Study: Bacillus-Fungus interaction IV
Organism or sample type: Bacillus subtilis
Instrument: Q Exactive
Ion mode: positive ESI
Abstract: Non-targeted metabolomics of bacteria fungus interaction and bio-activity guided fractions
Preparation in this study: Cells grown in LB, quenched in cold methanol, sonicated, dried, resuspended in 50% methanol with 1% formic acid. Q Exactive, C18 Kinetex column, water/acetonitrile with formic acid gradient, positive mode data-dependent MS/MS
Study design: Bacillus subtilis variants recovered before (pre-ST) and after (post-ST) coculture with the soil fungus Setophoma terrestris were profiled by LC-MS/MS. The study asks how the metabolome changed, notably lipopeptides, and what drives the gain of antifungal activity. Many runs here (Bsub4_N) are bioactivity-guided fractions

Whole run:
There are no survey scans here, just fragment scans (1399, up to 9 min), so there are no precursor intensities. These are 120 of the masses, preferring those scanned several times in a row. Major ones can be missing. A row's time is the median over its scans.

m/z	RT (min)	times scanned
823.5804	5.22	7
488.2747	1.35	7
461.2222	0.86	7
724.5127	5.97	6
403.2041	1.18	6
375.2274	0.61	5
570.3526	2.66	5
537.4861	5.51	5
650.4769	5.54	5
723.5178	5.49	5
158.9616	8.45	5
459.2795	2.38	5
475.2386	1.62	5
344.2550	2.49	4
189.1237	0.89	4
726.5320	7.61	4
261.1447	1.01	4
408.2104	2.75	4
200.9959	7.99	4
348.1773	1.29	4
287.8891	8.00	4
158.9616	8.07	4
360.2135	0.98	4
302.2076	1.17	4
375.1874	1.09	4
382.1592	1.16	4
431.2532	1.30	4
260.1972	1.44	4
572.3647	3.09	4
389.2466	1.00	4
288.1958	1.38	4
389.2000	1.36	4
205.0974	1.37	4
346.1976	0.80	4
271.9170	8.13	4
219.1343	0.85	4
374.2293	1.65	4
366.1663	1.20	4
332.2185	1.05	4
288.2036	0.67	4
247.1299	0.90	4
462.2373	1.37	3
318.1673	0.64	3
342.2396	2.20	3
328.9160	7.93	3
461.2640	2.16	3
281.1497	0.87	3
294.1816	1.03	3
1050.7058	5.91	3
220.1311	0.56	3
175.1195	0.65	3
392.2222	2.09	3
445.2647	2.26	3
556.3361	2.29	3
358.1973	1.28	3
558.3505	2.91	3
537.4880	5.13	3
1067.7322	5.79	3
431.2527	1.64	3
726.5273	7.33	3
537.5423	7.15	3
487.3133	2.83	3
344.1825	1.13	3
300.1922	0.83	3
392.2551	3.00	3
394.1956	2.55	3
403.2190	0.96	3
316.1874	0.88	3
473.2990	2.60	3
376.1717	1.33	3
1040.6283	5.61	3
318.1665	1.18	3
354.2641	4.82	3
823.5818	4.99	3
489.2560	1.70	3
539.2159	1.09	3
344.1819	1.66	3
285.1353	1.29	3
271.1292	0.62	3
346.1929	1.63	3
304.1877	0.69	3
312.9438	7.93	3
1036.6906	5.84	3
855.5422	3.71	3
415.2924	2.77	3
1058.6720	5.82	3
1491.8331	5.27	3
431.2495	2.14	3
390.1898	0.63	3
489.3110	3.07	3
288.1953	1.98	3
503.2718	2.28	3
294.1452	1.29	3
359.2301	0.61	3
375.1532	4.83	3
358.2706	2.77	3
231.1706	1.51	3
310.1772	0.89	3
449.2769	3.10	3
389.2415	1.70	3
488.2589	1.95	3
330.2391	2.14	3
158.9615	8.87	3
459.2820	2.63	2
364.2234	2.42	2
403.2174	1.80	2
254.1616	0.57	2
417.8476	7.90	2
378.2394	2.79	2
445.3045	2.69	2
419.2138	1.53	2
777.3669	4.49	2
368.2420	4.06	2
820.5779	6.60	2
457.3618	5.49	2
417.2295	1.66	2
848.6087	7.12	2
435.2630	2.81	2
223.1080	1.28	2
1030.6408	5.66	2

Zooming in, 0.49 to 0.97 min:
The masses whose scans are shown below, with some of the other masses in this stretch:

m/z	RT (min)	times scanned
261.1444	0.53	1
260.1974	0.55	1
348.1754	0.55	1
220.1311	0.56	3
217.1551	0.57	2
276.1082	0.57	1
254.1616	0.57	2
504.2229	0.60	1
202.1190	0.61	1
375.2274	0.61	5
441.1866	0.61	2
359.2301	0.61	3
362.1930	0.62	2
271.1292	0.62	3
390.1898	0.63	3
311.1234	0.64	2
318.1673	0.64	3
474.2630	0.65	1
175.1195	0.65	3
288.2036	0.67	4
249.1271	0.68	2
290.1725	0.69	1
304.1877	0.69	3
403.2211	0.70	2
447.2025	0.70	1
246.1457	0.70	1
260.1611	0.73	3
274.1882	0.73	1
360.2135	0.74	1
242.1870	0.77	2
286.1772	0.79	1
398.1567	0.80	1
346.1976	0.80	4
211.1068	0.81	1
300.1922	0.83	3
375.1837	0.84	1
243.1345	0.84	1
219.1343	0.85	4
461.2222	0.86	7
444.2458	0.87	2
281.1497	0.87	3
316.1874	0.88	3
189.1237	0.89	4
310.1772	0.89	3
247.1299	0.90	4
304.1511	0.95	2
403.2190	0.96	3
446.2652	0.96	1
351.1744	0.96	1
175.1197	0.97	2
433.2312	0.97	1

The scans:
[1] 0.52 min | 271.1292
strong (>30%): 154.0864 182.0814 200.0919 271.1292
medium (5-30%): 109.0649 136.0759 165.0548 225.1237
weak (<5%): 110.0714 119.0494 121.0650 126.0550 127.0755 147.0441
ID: Likely formula C12H18N2O5 ([M+H]+, ion C12H19N2O5+). Estimated probability 0.97.
Chance of each structure for C12H18N2O5 [M+H]+:
Bacilysin, CC(N)C(=O)NC(CC1CCC(=O)C2OC12)C(=O)O 48%
CC(N)C(=O)OC(=O)C(N)CC1CCC(=O)C2OC12 6%
CC(N)C(=O)NC1(CC(=O)O)CCC2C(C(=O)O)C21 5%
something else 41%
Assigned peaks:
271.1292: C12H19N2O5+ precursor
225.1237: C11H17N2O3+ (loss of CH2O2)
200.0919: C9H14NO4+ (loss of C3H5NO)
182.0814: C9H12NO3+ (loss of C3H7NO2)
165.0548: C9H9O3+ (loss of C3H10N2O2)
154.0864: C8H12NO2+ (loss of C4H7NO3)
136.0759: C8H10NO+ (loss of C4H9NO4)
109.0649: C7H9O+ (loss of C5H10N2O4)

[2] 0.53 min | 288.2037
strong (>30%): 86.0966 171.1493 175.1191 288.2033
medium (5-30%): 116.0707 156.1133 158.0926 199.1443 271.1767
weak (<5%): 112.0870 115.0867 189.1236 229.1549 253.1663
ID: Formula C12H25N5O3, ion [M+H]+. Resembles isoleucylarginine (CCC(C)C(N)C(=O)NC(CCCN=C(N)N)C(=O)O) but not peak for peak; possibly an isomer.
Assigned peaks:
288.2033: C12H26N5O3+ precursor
253.1663: C12H21N4O2+ (loss of H2O + NH3)
229.1549: C11H21N2O3+ (loss of CH5N3)
175.1191: C6H15N4O2+ (loss of C6H11NO)
158.0926: C6H12N3O2+ (loss of C6H14N2O)
156.1133: C7H14N3O+ (loss of C5H12N2O2)
116.0707: C5H10NO2+ (loss of C7H16N4O)
115.0867: C5H11N2O+ (loss of C7H15N3O2)
112.0870: C5H10N3+ (loss of C7H16N2O3)
86.0966: C5H12N+

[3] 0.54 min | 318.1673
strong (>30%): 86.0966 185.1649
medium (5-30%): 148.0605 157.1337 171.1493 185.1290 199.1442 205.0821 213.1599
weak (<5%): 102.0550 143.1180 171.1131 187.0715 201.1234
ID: Likely formula C13H23N3O6 ([M+H]+, ion C13H24N3O6+). Estimated probability 1.00.
Assigned peaks:
213.1599: C11H21N2O2+ (loss of C2H3NO4)
205.0821: C7H13N2O5+ (loss of C6H11NO)
201.1234: C9H17N2O3+ (loss of C4H7NO3)
199.1442: C10H19N2O2+ (loss of C3H5NO4)
187.0715: C7H11N2O4+ (loss of C6H13NO2)
185.1649: C10H21N2O+ (loss of C3H3NO5)
185.1290: C9H17N2O2+ (loss of C4H7NO4)
171.1493: C9H19N2O+ (loss of C4H5NO5)
171.1131: C8H15N2O2+ (loss of C5H9NO4)
157.1337: C8H17N2O+ (loss of C5H7NO5)
148.0605: C5H10NO4+ (loss of C8H14N2O2)
143.1180: C7H15N2O+ (loss of C6H9NO5)
102.0550: C4H8NO2+
86.0966: C5H12N+

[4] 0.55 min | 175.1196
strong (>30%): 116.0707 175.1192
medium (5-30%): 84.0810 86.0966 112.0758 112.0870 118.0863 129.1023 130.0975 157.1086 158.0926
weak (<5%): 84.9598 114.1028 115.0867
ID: Ion formula C6H15N4O2+; adduct and structure open. Estimated probability 1.00. Likely class: Carboxylic acids and derivatives.
Assigned peaks:
175.1192: C6H15N4O2+ precursor
158.0926: C6H12N3O2+ (loss of NH3)
157.1086: C6H13N4O+ (loss of H2O)
130.0975: C5H12N3O+ (loss of CH3NO)
118.0863: C5H12NO2+ (loss of CH3N3)
116.0707: C5H10NO2+ (loss of CH5N3)
115.0867: C5H11N2O+ (loss of CH4N2O)
112.0870: C5H10N3+ (loss of CH5NO2)
86.0966: C5H12N+ (loss of CH3N3O2)
84.0810: C5H10N+ (loss of CH5N3O2)

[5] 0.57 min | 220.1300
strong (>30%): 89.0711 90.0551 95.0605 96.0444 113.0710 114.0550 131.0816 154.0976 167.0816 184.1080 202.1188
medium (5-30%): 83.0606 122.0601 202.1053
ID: Likely formula C8H17N3O4 ([M+H]+, ion C8H18N3O4+). Estimated probability 0.94.
Chance of each structure for C8H17N3O4 [M+H]+:
CC(N)C(=O)NC(CO)C(O)C(N)C=O 9%
CC(N)C(=O)NC1COC(O)C(N)C1O 7%
something else 84%
Assigned peaks:
202.1188: C8H16N3O3+ (loss of H2O)
184.1080: C8H14N3O2+ (loss of 2 H2O)
167.0816: C8H11N2O2+ (loss of 2 H2O + NH3)
154.0976: C7H12N3O+
131.0816: C5H11N2O2+ (loss of C3H7NO2)
122.0601: C7H8NO+
114.0550: C5H8NO2+ (loss of C3H10N2O2)
113.0710: C5H9N2O+ (loss of C3H9NO3)
96.0444: C5H6NO+
95.0605: C5H7N2+
90.0551: C3H8NO2+ (loss of C5H10N2O2)
89.0711: C3H9N2O+ (loss of C5H9NO3)
83.0606: C4H7N2+ (loss of C4H11NO4)

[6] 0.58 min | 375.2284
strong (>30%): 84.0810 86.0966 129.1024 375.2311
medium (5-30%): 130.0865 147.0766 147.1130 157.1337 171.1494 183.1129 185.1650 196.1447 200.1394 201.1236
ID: C21H31N2O4+ fits the precursor's mass; [M+H]+ of C21H30N2O4. Structure not assigned.
Assigned peaks:
375.2311: C21H31N2O4+ precursor
201.1236: C9H17N2O3+ (loss of C12H14O)
185.1650: C10H21N2O+ (loss of C11H10O3)
183.1129: C9H15N2O2+ (loss of C12H16O2)
171.1494: C9H19N2O+
157.1337: C8H17N2O+
147.1130: C6H15N2O2+
147.0766: C5H11N2O3+
130.0865: C6H12NO2+
129.1024: C6H13N2O+
86.0966: C5H12N+
84.0810: C5H10N+

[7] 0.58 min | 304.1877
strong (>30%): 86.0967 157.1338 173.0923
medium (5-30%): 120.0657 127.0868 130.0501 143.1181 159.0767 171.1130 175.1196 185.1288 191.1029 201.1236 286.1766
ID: Likely formula C13H25N3O5 ([M+H]+, ion C13H26N3O5+). Estimated probability 0.96. Likely class: Polypeptides.
Assigned peaks:
286.1766: C13H24N3O4+ (loss of H2O)
201.1236: C9H17N2O3+ (loss of C4H9NO2)
191.1029: C7H15N2O4+ (loss of C6H11NO)
185.1288: C9H17N2O2+ (loss of C4H9NO3)
173.0923: C7H13N2O3+ (loss of C6H13NO2)
171.1130: C8H15N2O2+ (loss of C5H11NO3)
159.0767: C6H11N2O3+ (loss of C7H15NO2)
157.1338: C8H17N2O+ (loss of C5H9NO4)
143.1181: C7H15N2O+ (loss of C6H11NO4)
130.0501: C5H8NO3+ (loss of C8H18N2O2)
127.0868: C6H11N2O+ (loss of C7H15NO4)
120.0657: C4H10NO3+ (loss of C9H16N2O2)
86.0967: C5H12N+

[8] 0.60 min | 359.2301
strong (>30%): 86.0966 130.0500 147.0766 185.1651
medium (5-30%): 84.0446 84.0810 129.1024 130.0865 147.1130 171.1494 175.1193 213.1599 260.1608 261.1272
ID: Likely formula C16H30N4O5 ([M+H]+, ion C16H31N4O5+). Estimated probability 0.99. Likely class: Polypeptides.
Assigned peaks:
260.1608: C11H22N3O4+ (loss of C5H9NO)
213.1599: C11H21N2O2+ (loss of C5H10N2O3)
185.1651: C10H21N2O+ (loss of C6H10N2O4)
175.1193: C6H15N4O2+ (loss of C10H16O3)
171.1494: C9H19N2O+ (loss of C7H12N2O4)
147.1130: C6H15N2O2+
147.0766: C5H11N2O3+
130.0865: C6H12NO2+
130.0500: C5H8NO3+
129.1024: C6H13N2O+
86.0966: C5H12N+
84.0810: C5H10N+
84.0446: C4H6NO+

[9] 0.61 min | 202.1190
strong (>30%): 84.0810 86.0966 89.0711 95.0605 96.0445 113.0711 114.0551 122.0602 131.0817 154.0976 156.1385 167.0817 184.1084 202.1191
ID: Ion formula probably C8H16N3O3+. Estimated probability 0.63.
Assigned peaks:
202.1191: C8H16N3O3+ precursor
184.1084: C8H14N3O2+ (loss of H2O)
167.0817: C8H11N2O2+ (loss of H2O + NH3)
154.0976: C7H12N3O+ (loss of CH4O2)
131.0817: C5H11N2O2+ (loss of C3H5NO)
122.0602: C7H8NO+
114.0551: C5H8NO2+ (loss of C3H8N2O)
113.0711: C5H9N2O+ (loss of C3H7NO2)
96.0445: C5H6NO+ (loss of C3H10N2O2)
95.0605: C5H7N2+ (loss of C3H9NO3)
89.0711: C3H9N2O+ (loss of C5H7NO2)
86.0966: C5H12N+ (loss of C3H4N2O3)
84.0810: C5H10N+ (loss of C3H6N2O3)

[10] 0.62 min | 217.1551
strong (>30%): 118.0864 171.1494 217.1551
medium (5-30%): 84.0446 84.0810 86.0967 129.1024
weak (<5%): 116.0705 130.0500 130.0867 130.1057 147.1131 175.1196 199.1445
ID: Likely formula C10H20N2O3 ([M+H]+, ion C10H21N2O3+). Estimated probability 0.98. Likely class: Carboxylic acids and derivatives.
Assigned peaks:
217.1551: C10H21N2O3+ precursor
199.1445: C10H19N2O2+ (loss of H2O)
171.1494: C9H19N2O+ (loss of CH2O2)
130.0867: C6H12NO2+ (loss of C4H9NO)
129.1024: C6H13N2O+ (loss of C4H8O2)
118.0864: C5H12NO2+ (loss of C5H9NO)
86.0967: C5H12N+ (loss of C5H9NO3)
84.0810: C5H10N+ (loss of C5H11NO3)
84.0446: C4H6NO+ (loss of C6H15NO2)

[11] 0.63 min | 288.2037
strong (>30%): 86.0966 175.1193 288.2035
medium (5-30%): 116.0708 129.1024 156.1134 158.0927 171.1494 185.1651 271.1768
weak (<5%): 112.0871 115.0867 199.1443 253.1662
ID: [M+H]+ of C12H25N5O3. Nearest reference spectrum isoleucylarginine, CCC(C)C(N)C(=O)NC(CCCN=C(N)N)C(=O)O; the fit is partial, so an isomer is as likely.
Assigned peaks:
288.2035: C12H26N5O3+ precursor
253.1662: C12H21N4O2+ (loss of H2O + NH3)
175.1193: C6H15N4O2+ (loss of C6H11NO)
158.0927: C6H12N3O2+ (loss of C6H14N2O)
156.1134: C7H14N3O+ (loss of C5H12N2O2)
129.1024: C6H13N2O+ (loss of C6H13N3O2)
116.0708: C5H10NO2+ (loss of C7H16N4O)
115.0867: C5H11N2O+ (loss of C7H15N3O2)
112.0871: C5H10N3+ (loss of C7H16N2O3)
86.0966: C5H12N+

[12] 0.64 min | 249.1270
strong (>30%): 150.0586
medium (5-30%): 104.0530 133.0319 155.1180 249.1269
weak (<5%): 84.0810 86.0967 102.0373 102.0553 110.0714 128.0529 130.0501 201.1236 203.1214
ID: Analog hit: Met-C6:0 | CCCCCC(=O)NC(CCSC)C(=O)O | [M+H]+ | delta +0.9952 | +N -CH. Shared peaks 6, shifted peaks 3. Likely C10H20N2O3S, observed as [M+H]+. The formula is firmer than the structure.
Assigned peaks:
249.1269: C10H21N2O3S+ precursor
203.1214: C9H19N2OS+ (loss of CH2O2)
201.1236: C9H17N2O3+ (loss of CH4S)
155.1180: C8H15N2O+ (loss of C2H6O2S)
150.0586: C5H12NO2S+ (loss of C5H9NO)
133.0319: C5H9O2S+ (loss of C5H12N2O)
104.0530: C4H10NS+ (loss of C6H11NO3)
102.0553: C4H8NO2+ (loss of C6H13NOS)
86.0967: C5H12N+ (loss of C5H9NO3S)
84.0810: C5H10N+ (loss of C5H11NO3S)

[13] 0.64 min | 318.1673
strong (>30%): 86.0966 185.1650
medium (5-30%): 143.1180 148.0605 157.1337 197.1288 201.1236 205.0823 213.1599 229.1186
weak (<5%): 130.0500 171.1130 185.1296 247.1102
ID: Likely formula C13H23N3O6 ([M+H]+, ion C13H24N3O6+). Estimated probability 1.00.
Assigned peaks:
229.1186: C10H17N2O4+ (loss of C3H7NO2)
213.1599: C11H21N2O2+ (loss of C2H3NO4)
205.0823: C7H13N2O5+ (loss of C6H11NO)
201.1236: C9H17N2O3+ (loss of C4H7NO3)
197.1288: C10H17N2O2+ (loss of C3H7NO4)
185.1650: C10H21N2O+ (loss of C3H3NO5)
185.1296: C9H17N2O2+ (loss of C4H7NO4)
171.1130: C8H15N2O2+ (loss of C5H9NO4)
157.1337: C8H17N2O+ (loss of C5H7NO5)
148.0605: C5H10NO4+ (loss of C8H14N2O2)
143.1180: C7H15N2O+ (loss of C6H9NO5)
86.0966: C5H12N+

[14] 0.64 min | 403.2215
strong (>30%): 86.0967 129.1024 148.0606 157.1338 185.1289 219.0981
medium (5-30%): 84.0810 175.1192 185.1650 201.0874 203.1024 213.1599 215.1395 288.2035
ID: Likely formula C17H30N4O7 ([M+H]+, ion C17H31N4O7+). Estimated probability 0.93. Likely class: Polypeptides.
Chance of each structure for C17H30N4O7 [M+H]+:
CC(C)CC(N)C(=O)NC(C)C(=O)NC(C)C(=O)NC(CCC(=O)O)C(=O)O (in silico) 6%
CC(C)CC(NC(=O)C(C)N)C(=O)NC(C)C(=O)NC(CCC(=O)O)C(=O)O 5%
CCC(C)C(N)C(=O)NC(C)C(=O)NC(C)C(=O)NC(CCC(=O)O)C(=O)O (in silico) 3%
something else 86%
Assigned peaks:
219.0981: C8H15N2O5+ (loss of C9H16N2O2)
215.1395: C10H19N2O3+ (loss of C7H12N2O4)
213.1599: C11H21N2O2+ (loss of C6H10N2O5)
203.1024: C8H15N2O4+
201.0874: C8H13N2O4+
185.1650: C10H21N2O+
185.1289: C9H17N2O2+
175.1192: C6H15N4O2+
157.1338: C8H17N2O+
148.0606: C5H10NO4+
129.1024: C6H13N2O+
86.0967: C5H12N+
84.0810: C5H10N+

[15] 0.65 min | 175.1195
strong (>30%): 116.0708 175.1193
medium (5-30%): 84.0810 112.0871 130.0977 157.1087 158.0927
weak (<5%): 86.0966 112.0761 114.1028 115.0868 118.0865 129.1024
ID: Ion formula C6H15N4O2+; adduct and structure open. Estimated probability 1.00. Likely class: Carboxylic acids and derivatives.
Assigned peaks:
175.1193: C6H15N4O2+ precursor
158.0927: C6H12N3O2+ (loss of NH3)
157.1087: C6H13N4O+ (loss of H2O)
130.0977: C5H12N3O+ (loss of CH3NO)
116.0708: C5H10NO2+ (loss of CH5N3)
112.0871: C5H10N3+ (loss of CH5NO2)
86.0966: C5H12N+ (loss of CH3N3O2)
84.0810: C5H10N+ (loss of CH5N3O2)

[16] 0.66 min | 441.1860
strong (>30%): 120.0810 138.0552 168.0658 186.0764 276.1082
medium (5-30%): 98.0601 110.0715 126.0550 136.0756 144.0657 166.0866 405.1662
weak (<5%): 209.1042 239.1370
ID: Likely formula C20H28N2O9 ([M+H]+, ion C20H29N2O9+). Estimated probability 0.98.
Assigned peaks:
405.1662: C20H25N2O7+ (loss of 2 H2O)
276.1082: C11H18NO7+ (loss of C9H11NO2)
186.0764: C8H12NO4+
168.0658: C8H10NO3+
166.0866: C9H12NO2+
144.0657: C6H10NO3+
138.0552: C7H8NO2+
136.0756: C8H10NO+
126.0550: C6H8NO2+
120.0810: C8H10N+
98.0601: C5H8NO+

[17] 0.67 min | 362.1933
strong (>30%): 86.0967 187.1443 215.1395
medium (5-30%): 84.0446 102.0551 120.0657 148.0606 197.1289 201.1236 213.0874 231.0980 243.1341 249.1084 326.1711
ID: Likely formula C15H27N3O7 ([M+H]+, ion C15H28N3O7+). Estimated probability 0.99.
Chance of each structure for C15H27N3O7 [M+H]+:
Leu-Thr-Glu, CC(C)CC(N)C(=O)NC(C(=O)NC(CCC(=O)O)C(=O)O)C(C)O 12%
Ile-Thr-Glu, CCC(C)C(N)C(=O)NC(C(=O)NC(CCC(=O)O)C(=O)O)C(C)O 9%
something else 79%
Assigned peaks:
326.1711: C15H24N3O5+ (loss of 2 H2O)
249.1084: C9H17N2O6+ (loss of C6H11NO)
243.1341: C11H19N2O4+ (loss of C4H9NO3)
231.0980: C9H15N2O5+ (loss of C6H13NO2)
215.1395: C10H19N2O3+ (loss of C5H9NO4)
213.0874: C9H13N2O4+ (loss of C6H15NO3)
201.1236: C9H17N2O3+ (loss of C6H11NO4)
197.1289: C10H17N2O2+ (loss of C5H11NO5)
187.1443: C9H19N2O2+ (loss of C6H9NO5)
148.0606: C5H10NO4+
120.0657: C4H10NO3+
102.0551: C4H8NO2+
86.0967: C5H12N+
84.0446: C4H6NO+

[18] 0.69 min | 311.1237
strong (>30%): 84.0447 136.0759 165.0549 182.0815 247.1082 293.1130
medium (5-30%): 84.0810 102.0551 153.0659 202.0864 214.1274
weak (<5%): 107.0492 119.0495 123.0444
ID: Level 2: alpha-Glutamyl-Tyrosine | C14H18N2O6 | [M+H]+ | NC(CCC(=O)O)C(O)=NC(Cc1ccc(O)cc1)C(=O)O. Class: Organic acids and derivatives > Carboxylic acids and derivatives.
Assigned peaks:
293.1130: C14H17N2O5+ (loss of H2O)
247.1082: C13H15N2O3+ (loss of CH2O2 + H2O)
202.0864: C12H12NO2+ (loss of C2H7NO4)
182.0815: C9H12NO3+ (loss of C5H7NO3)
165.0549: C9H9O3+ (*C(Cc1ccc(O)cc1)C(=O)O)
153.0659: C7H9N2O2+ (loss of C7H10O4)
136.0759: C8H10NO+ tyrosine immonium
102.0551: C4H8NO2+ (*C(N)CCC(=O)O)
84.0447: C4H6NO+

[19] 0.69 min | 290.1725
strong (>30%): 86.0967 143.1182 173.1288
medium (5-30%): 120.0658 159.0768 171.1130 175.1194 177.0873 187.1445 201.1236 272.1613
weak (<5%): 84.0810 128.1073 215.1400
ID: Likely formula C12H23N3O5 ([M+H]+, ion C12H24N3O5+). Estimated probability 0.95. Likely class: Polypeptides.
Chance of each structure for C12H23N3O5 [M+H]+:
Ile-Ser-Ala, CCC(C)C(N)C(=O)NC(CO)C(=O)NC(C)C(=O)O 46%
Leu-Ser-Ala, CC(C)CC(N)C(=O)NC(CO)C(=O)NC(C)C(=O)O 9%
something else 45%
Assigned peaks:
272.1613: C12H22N3O4+ (loss of H2O)
201.1236: C9H17N2O3+ (loss of C3H7NO2)
187.1445: C9H19N2O2+ (loss of C3H5NO3)
177.0873: C6H13N2O4+ (loss of C6H11NO)
173.1288: C8H17N2O2+ (loss of C4H7NO3)
171.1130: C8H15N2O2+ (loss of C4H9NO3)
159.0768: C6H11N2O3+ (loss of C6H13NO2)
143.1182: C7H15N2O+ (loss of C5H9NO4)
120.0658: C4H10NO3+ (loss of C8H14N2O2)
86.0967: C5H12N+

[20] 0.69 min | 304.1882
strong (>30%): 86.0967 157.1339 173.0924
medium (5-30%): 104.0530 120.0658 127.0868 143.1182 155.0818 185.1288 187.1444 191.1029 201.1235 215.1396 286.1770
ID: Likely formula C13H25N3O5 ([M+H]+, ion C13H26N3O5+). Estimated probability 1.00. Likely class: Polypeptides.
Assigned peaks:
286.1770: C13H24N3O4+ (loss of H2O)
215.1396: C10H19N2O3+ (loss of C3H7NO2)
201.1235: C9H17N2O3+ (loss of C4H9NO2)
191.1029: C7H15N2O4+ (loss of C6H11NO)
187.1444: C9H19N2O2+ (loss of C4H7NO3)
185.1288: C9H17N2O2+ (loss of C4H9NO3)
173.0924: C7H13N2O3+ (loss of C6H13NO2)
157.1339: C8H17N2O+ (loss of C5H9NO4)
155.0818: C7H11N2O2+ (loss of C6H15NO3)
143.1182: C7H15N2O+ (loss of C6H11NO4)
127.0868: C6H11N2O+ (loss of C7H15NO4)
120.0658: C4H10NO3+ (loss of C9H16N2O2)
86.0967: C5H12N+

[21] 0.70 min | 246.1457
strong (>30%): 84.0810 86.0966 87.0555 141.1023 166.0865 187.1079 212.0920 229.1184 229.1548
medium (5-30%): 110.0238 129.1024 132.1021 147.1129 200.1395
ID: Ion formula C10H20N3O4+; adduct and structure open. Estimated probability 1.00. Likely class: Carboxylic acids and derivatives.
Assigned peaks:
229.1184: C10H17N2O4+ (loss of NH3)
200.1395: C9H18N3O2+ (loss of CH2O2)
187.1079: C8H15N2O3+ (loss of C2H5NO)
166.0865: C9H12NO2+
147.1129: C6H15N2O2+ (loss of C4H5NO2)
141.1023: C7H13N2O+ (loss of C3H7NO3)
132.1021: C6H14NO2+ (loss of C4H6N2O2)
129.1024: C6H13N2O+ (loss of C4H7NO3)
110.0238: C5H4NO2+
87.0555: C3H7N2O+ (loss of C7H13NO3)
86.0966: C5H12N+ (loss of C5H8N2O4)
84.0810: C5H10N+ (loss of C5H10N2O4)

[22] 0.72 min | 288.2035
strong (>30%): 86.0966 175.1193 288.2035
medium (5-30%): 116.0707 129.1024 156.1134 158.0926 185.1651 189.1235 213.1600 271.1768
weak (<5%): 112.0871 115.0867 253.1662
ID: Formula C12H25N5O3, ion [M+H]+. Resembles isoleucylarginine (CCC(C)C(N)C(=O)NC(CCCN=C(N)N)C(=O)O) but not peak for peak; possibly an isomer.
Assigned peaks:
288.2035: C12H26N5O3+ precursor
253.1662: C12H21N4O2+ (loss of H2O + NH3)
175.1193: C6H15N4O2+ (loss of C6H11NO)
158.0926: C6H12N3O2+ (loss of C6H14N2O)
156.1134: C7H14N3O+ (loss of C5H12N2O2)
129.1024: C6H13N2O+ (loss of C6H13N3O2)
116.0707: C5H10NO2+ (loss of C7H16N4O)
115.0867: C5H11N2O+ (loss of C7H15N3O2)
112.0871: C5H10N3+ (loss of C7H16N2O3)
86.0966: C5H12N+

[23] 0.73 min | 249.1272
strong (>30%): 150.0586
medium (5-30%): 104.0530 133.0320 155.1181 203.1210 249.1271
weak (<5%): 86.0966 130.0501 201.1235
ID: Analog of Met-C4:0 (CCCC(=O)NC(CCSC)C(=O)O); mass difference +29.0265, +CH3N. 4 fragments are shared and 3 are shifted. Ion C10H21N2O3S+, neutral C10H20N2O3S. The formula is firmer than the structure.
Assigned peaks:
249.1271: C10H21N2O3S+ precursor
203.1210: C9H19N2OS+ (loss of CH2O2)
201.1235: C9H17N2O3+ (loss of CH4S)
155.1181: C8H15N2O+ (loss of C2H6O2S)
150.0586: C5H12NO2S+ (loss of C5H9NO)
133.0320: C5H9O2S+ (loss of C5H12N2O)
104.0530: C4H10NS+ (loss of C6H11NO3)

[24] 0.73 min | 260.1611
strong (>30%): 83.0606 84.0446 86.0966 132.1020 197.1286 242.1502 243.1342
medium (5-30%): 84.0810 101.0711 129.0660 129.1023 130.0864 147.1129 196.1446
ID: Likely formula C11H21N3O4 ([M+H]+, ion C11H22N3O4+). Estimated probability 0.98. Likely class: Carboxylic acids and derivatives.
Chance of each structure for C11H21N3O4 [M+H]+:
Gln-Ile, CCC(C)C(NC(=O)C(N)CCC(N)=O)C(=O)O 10%
Gln-Leu, CC(C)CC(NC(=O)C(N)CCC(N)=O)C(=O)O 6%
something else 84%
Assigned peaks:
243.1342: C11H19N2O4+ (loss of NH3)
242.1502: C11H20N3O3+ (loss of H2O)
197.1286: C10H17N2O2+ (loss of CH5NO2)
196.1446: C10H18N3O+ (loss of CH2O2 + H2O)
147.1129: C6H15N2O2+ (loss of C5H7NO2)
132.1020: C6H14NO2+ (loss of C5H8N2O2)
130.0864: C6H12NO2+ (loss of C5H10N2O2)
129.1023: C6H13N2O+ (loss of C5H9NO3)
129.0660: C5H9N2O2+ (loss of C6H13NO2)
101.0711: C4H9N2O+ (loss of C7H13NO3)
86.0966: C5H12N+ (loss of C6H10N2O4)
84.0810: C5H10N+ (loss of C6H12N2O4)
84.0446: C4H6NO+ (loss of C7H16N2O3)
83.0606: C4H7N2+ (loss of C7H15NO4)

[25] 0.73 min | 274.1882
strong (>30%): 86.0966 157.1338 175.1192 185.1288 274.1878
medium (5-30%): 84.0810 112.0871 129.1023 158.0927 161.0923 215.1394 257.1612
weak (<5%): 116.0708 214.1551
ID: Likely formula C11H23N5O3 ([M+H]+, ion C11H24N5O3+). Estimated probability 0.98. Likely class: Carboxylic acids and derivatives.
Assigned peaks:
274.1878: C11H24N5O3+ precursor
257.1612: C11H21N4O3+ (loss of NH3)
215.1394: C10H19N2O3+ (loss of CH5N3)
214.1551: C10H20N3O2+ (loss of CH4N2O)
185.1288: C9H17N2O2+ (loss of C2H7N3O)
175.1192: C6H15N4O2+ (loss of C5H9NO)
161.0923: C6H13N2O3+ (loss of C5H11N3)
158.0927: C6H12N3O2+ (loss of C5H12N2O)
157.1338: C8H17N2O+ (loss of C3H7N3O2)
129.1023: C6H13N2O+ (loss of C5H11N3O2)
116.0708: C5H10NO2+ (loss of C6H14N4O)
112.0871: C5H10N3+ (loss of C6H14N2O3)
86.0966: C5H12N+ (loss of C6H12N4O3)
84.0810: C5H10N+ (loss of C6H14N4O3)

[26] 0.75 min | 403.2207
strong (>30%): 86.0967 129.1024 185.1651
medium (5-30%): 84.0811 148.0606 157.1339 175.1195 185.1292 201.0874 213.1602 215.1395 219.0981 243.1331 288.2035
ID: Likely formula C17H30N4O7 ([M+H]+, ion C17H31N4O7+). Estimated probability 0.94. Likely class: Polypeptides.
Chance of each structure for C17H30N4O7 [M+H]+:
CC(C)CC(N)C(=O)NC(C)C(=O)NC(C)C(=O)NC(CCC(=O)O)C(=O)O (in silico) 6%
CC(C)CC(NC(=O)C(C)N)C(=O)NC(C)C(=O)NC(CCC(=O)O)C(=O)O 5%
CCC(C)C(N)C(=O)NC(C)C(=O)NC(C)C(=O)NC(CCC(=O)O)C(=O)O (in silico) 3%
something else 86%
Assigned peaks:
243.1331: C11H19N2O4+ (loss of C6H12N2O3)
219.0981: C8H15N2O5+ (loss of C9H16N2O2)
215.1395: C10H19N2O3+ (loss of C7H12N2O4)
213.1602: C11H21N2O2+ (loss of C6H10N2O5)
201.0874: C8H13N2O4+
185.1651: C10H21N2O+
185.1292: C9H17N2O2+
175.1195: C6H15N4O2+
157.1339: C8H17N2O+
148.0606: C5H10NO4+
129.1024: C6H13N2O+
86.0967: C5H12N+
84.0811: C5H10N+

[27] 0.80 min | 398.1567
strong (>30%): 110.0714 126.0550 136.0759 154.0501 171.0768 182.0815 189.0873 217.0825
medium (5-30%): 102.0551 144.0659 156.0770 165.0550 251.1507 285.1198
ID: Likely formula C17H23N3O8 ([M+H]+, ion C17H24N3O8+). Estimated probability 0.99.
Chance of each structure for C17H23N3O8 [M+H]+:
Ser-Glu-Tyr, NC(CO)C(=O)NC(CCC(=O)O)C(=O)NC(Cc1ccc(O)cc1)C(=O)O 49%
something else 51%
Assigned peaks:
285.1198: C13H19NO6+•
251.1507: C14H21NO3+•
217.0825: C8H13N2O5+ (loss of C9H11NO3)
189.0873: C7H13N2O4+
182.0815: C9H12NO3+
171.0768: C7H11N2O3+
165.0550: C9H9O3+
156.0770: C6H10N3O2+
154.0501: C7H8NO3+
144.0659: C6H10NO3+
136.0759: C8H10NO+
126.0550: C6H8NO2+
110.0714: C5H8N3+
102.0551: C4H8NO2+

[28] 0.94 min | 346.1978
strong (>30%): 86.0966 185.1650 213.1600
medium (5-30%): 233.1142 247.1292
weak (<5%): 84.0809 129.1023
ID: Likely formula C15H27N3O6 ([M+H]+, ion C15H28N3O6+). Estimated probability 1.00. Likely class: Polypeptides.
Assigned peaks:
247.1292: C10H19N2O5+ (loss of C5H9NO)
233.1142: C9H17N2O5+ (loss of C6H11NO)
213.1600: C11H21N2O2+ (loss of C4H7NO4)
185.1650: C10H21N2O+ (loss of C5H7NO5)
129.1023: C6H13N2O+
86.0966: C5H12N+

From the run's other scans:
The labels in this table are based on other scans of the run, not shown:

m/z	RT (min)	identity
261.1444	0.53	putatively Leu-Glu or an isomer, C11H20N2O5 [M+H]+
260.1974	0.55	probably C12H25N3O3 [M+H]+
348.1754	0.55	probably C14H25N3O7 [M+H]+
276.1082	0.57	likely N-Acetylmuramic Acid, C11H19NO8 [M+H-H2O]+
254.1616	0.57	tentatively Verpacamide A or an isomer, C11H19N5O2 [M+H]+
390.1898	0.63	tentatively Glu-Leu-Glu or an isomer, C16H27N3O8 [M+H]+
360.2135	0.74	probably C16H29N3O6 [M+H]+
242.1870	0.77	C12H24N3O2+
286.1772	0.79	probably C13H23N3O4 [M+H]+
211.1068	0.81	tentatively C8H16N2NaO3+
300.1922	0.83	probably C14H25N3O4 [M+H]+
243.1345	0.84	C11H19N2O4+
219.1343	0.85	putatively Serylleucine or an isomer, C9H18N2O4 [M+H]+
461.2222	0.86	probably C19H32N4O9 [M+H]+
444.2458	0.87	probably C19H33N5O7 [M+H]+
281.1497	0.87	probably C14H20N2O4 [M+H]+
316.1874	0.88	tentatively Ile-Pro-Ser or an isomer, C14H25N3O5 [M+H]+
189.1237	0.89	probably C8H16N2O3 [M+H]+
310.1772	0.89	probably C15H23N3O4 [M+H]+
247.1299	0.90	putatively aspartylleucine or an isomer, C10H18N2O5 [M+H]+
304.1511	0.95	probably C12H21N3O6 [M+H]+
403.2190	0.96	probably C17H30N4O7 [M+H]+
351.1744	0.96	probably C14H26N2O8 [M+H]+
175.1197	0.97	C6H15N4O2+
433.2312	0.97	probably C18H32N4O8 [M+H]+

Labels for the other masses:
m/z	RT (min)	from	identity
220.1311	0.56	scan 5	probably C8H17N3O4 [M+H]+
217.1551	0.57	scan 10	probably C10H20N2O3 [M+H]+
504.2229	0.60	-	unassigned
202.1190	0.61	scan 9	tentatively C8H16N3O3+
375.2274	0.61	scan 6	probably C21H30N2O4 [M+H]+
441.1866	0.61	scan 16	probably C20H28N2O9 [M+H]+
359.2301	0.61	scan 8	probably C16H30N4O5 [M+H]+
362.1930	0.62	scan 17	probably C15H27N3O7 [M+H]+
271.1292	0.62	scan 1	probably C12H18N2O5 [M+H]+
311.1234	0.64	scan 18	putatively alpha-Glutamyl-Tyrosine, C14H18N2O6 [M+H]+
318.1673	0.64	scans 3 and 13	probably C13H23N3O6 [M+H]+
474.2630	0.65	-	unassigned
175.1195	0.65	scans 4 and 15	C6H15N4O2+
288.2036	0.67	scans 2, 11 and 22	tentatively isoleucylarginine or an isomer, C12H25N5O3 [M+H]+
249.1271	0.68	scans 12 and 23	probably C10H20N2O3S [M+H]+
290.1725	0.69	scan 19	probably C12H23N3O5 [M+H]+
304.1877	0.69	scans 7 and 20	probably C13H25N3O5 [M+H]+
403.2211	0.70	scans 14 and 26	probably C17H30N4O7 [M+H]+
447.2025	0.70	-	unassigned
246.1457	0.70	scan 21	C10H20N3O4+
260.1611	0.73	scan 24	probably C11H21N3O4 [M+H]+
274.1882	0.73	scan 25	probably C11H23N5O3 [M+H]+
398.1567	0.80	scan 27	probably C17H23N3O8 [M+H]+
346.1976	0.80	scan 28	probably C15H27N3O6 [M+H]+
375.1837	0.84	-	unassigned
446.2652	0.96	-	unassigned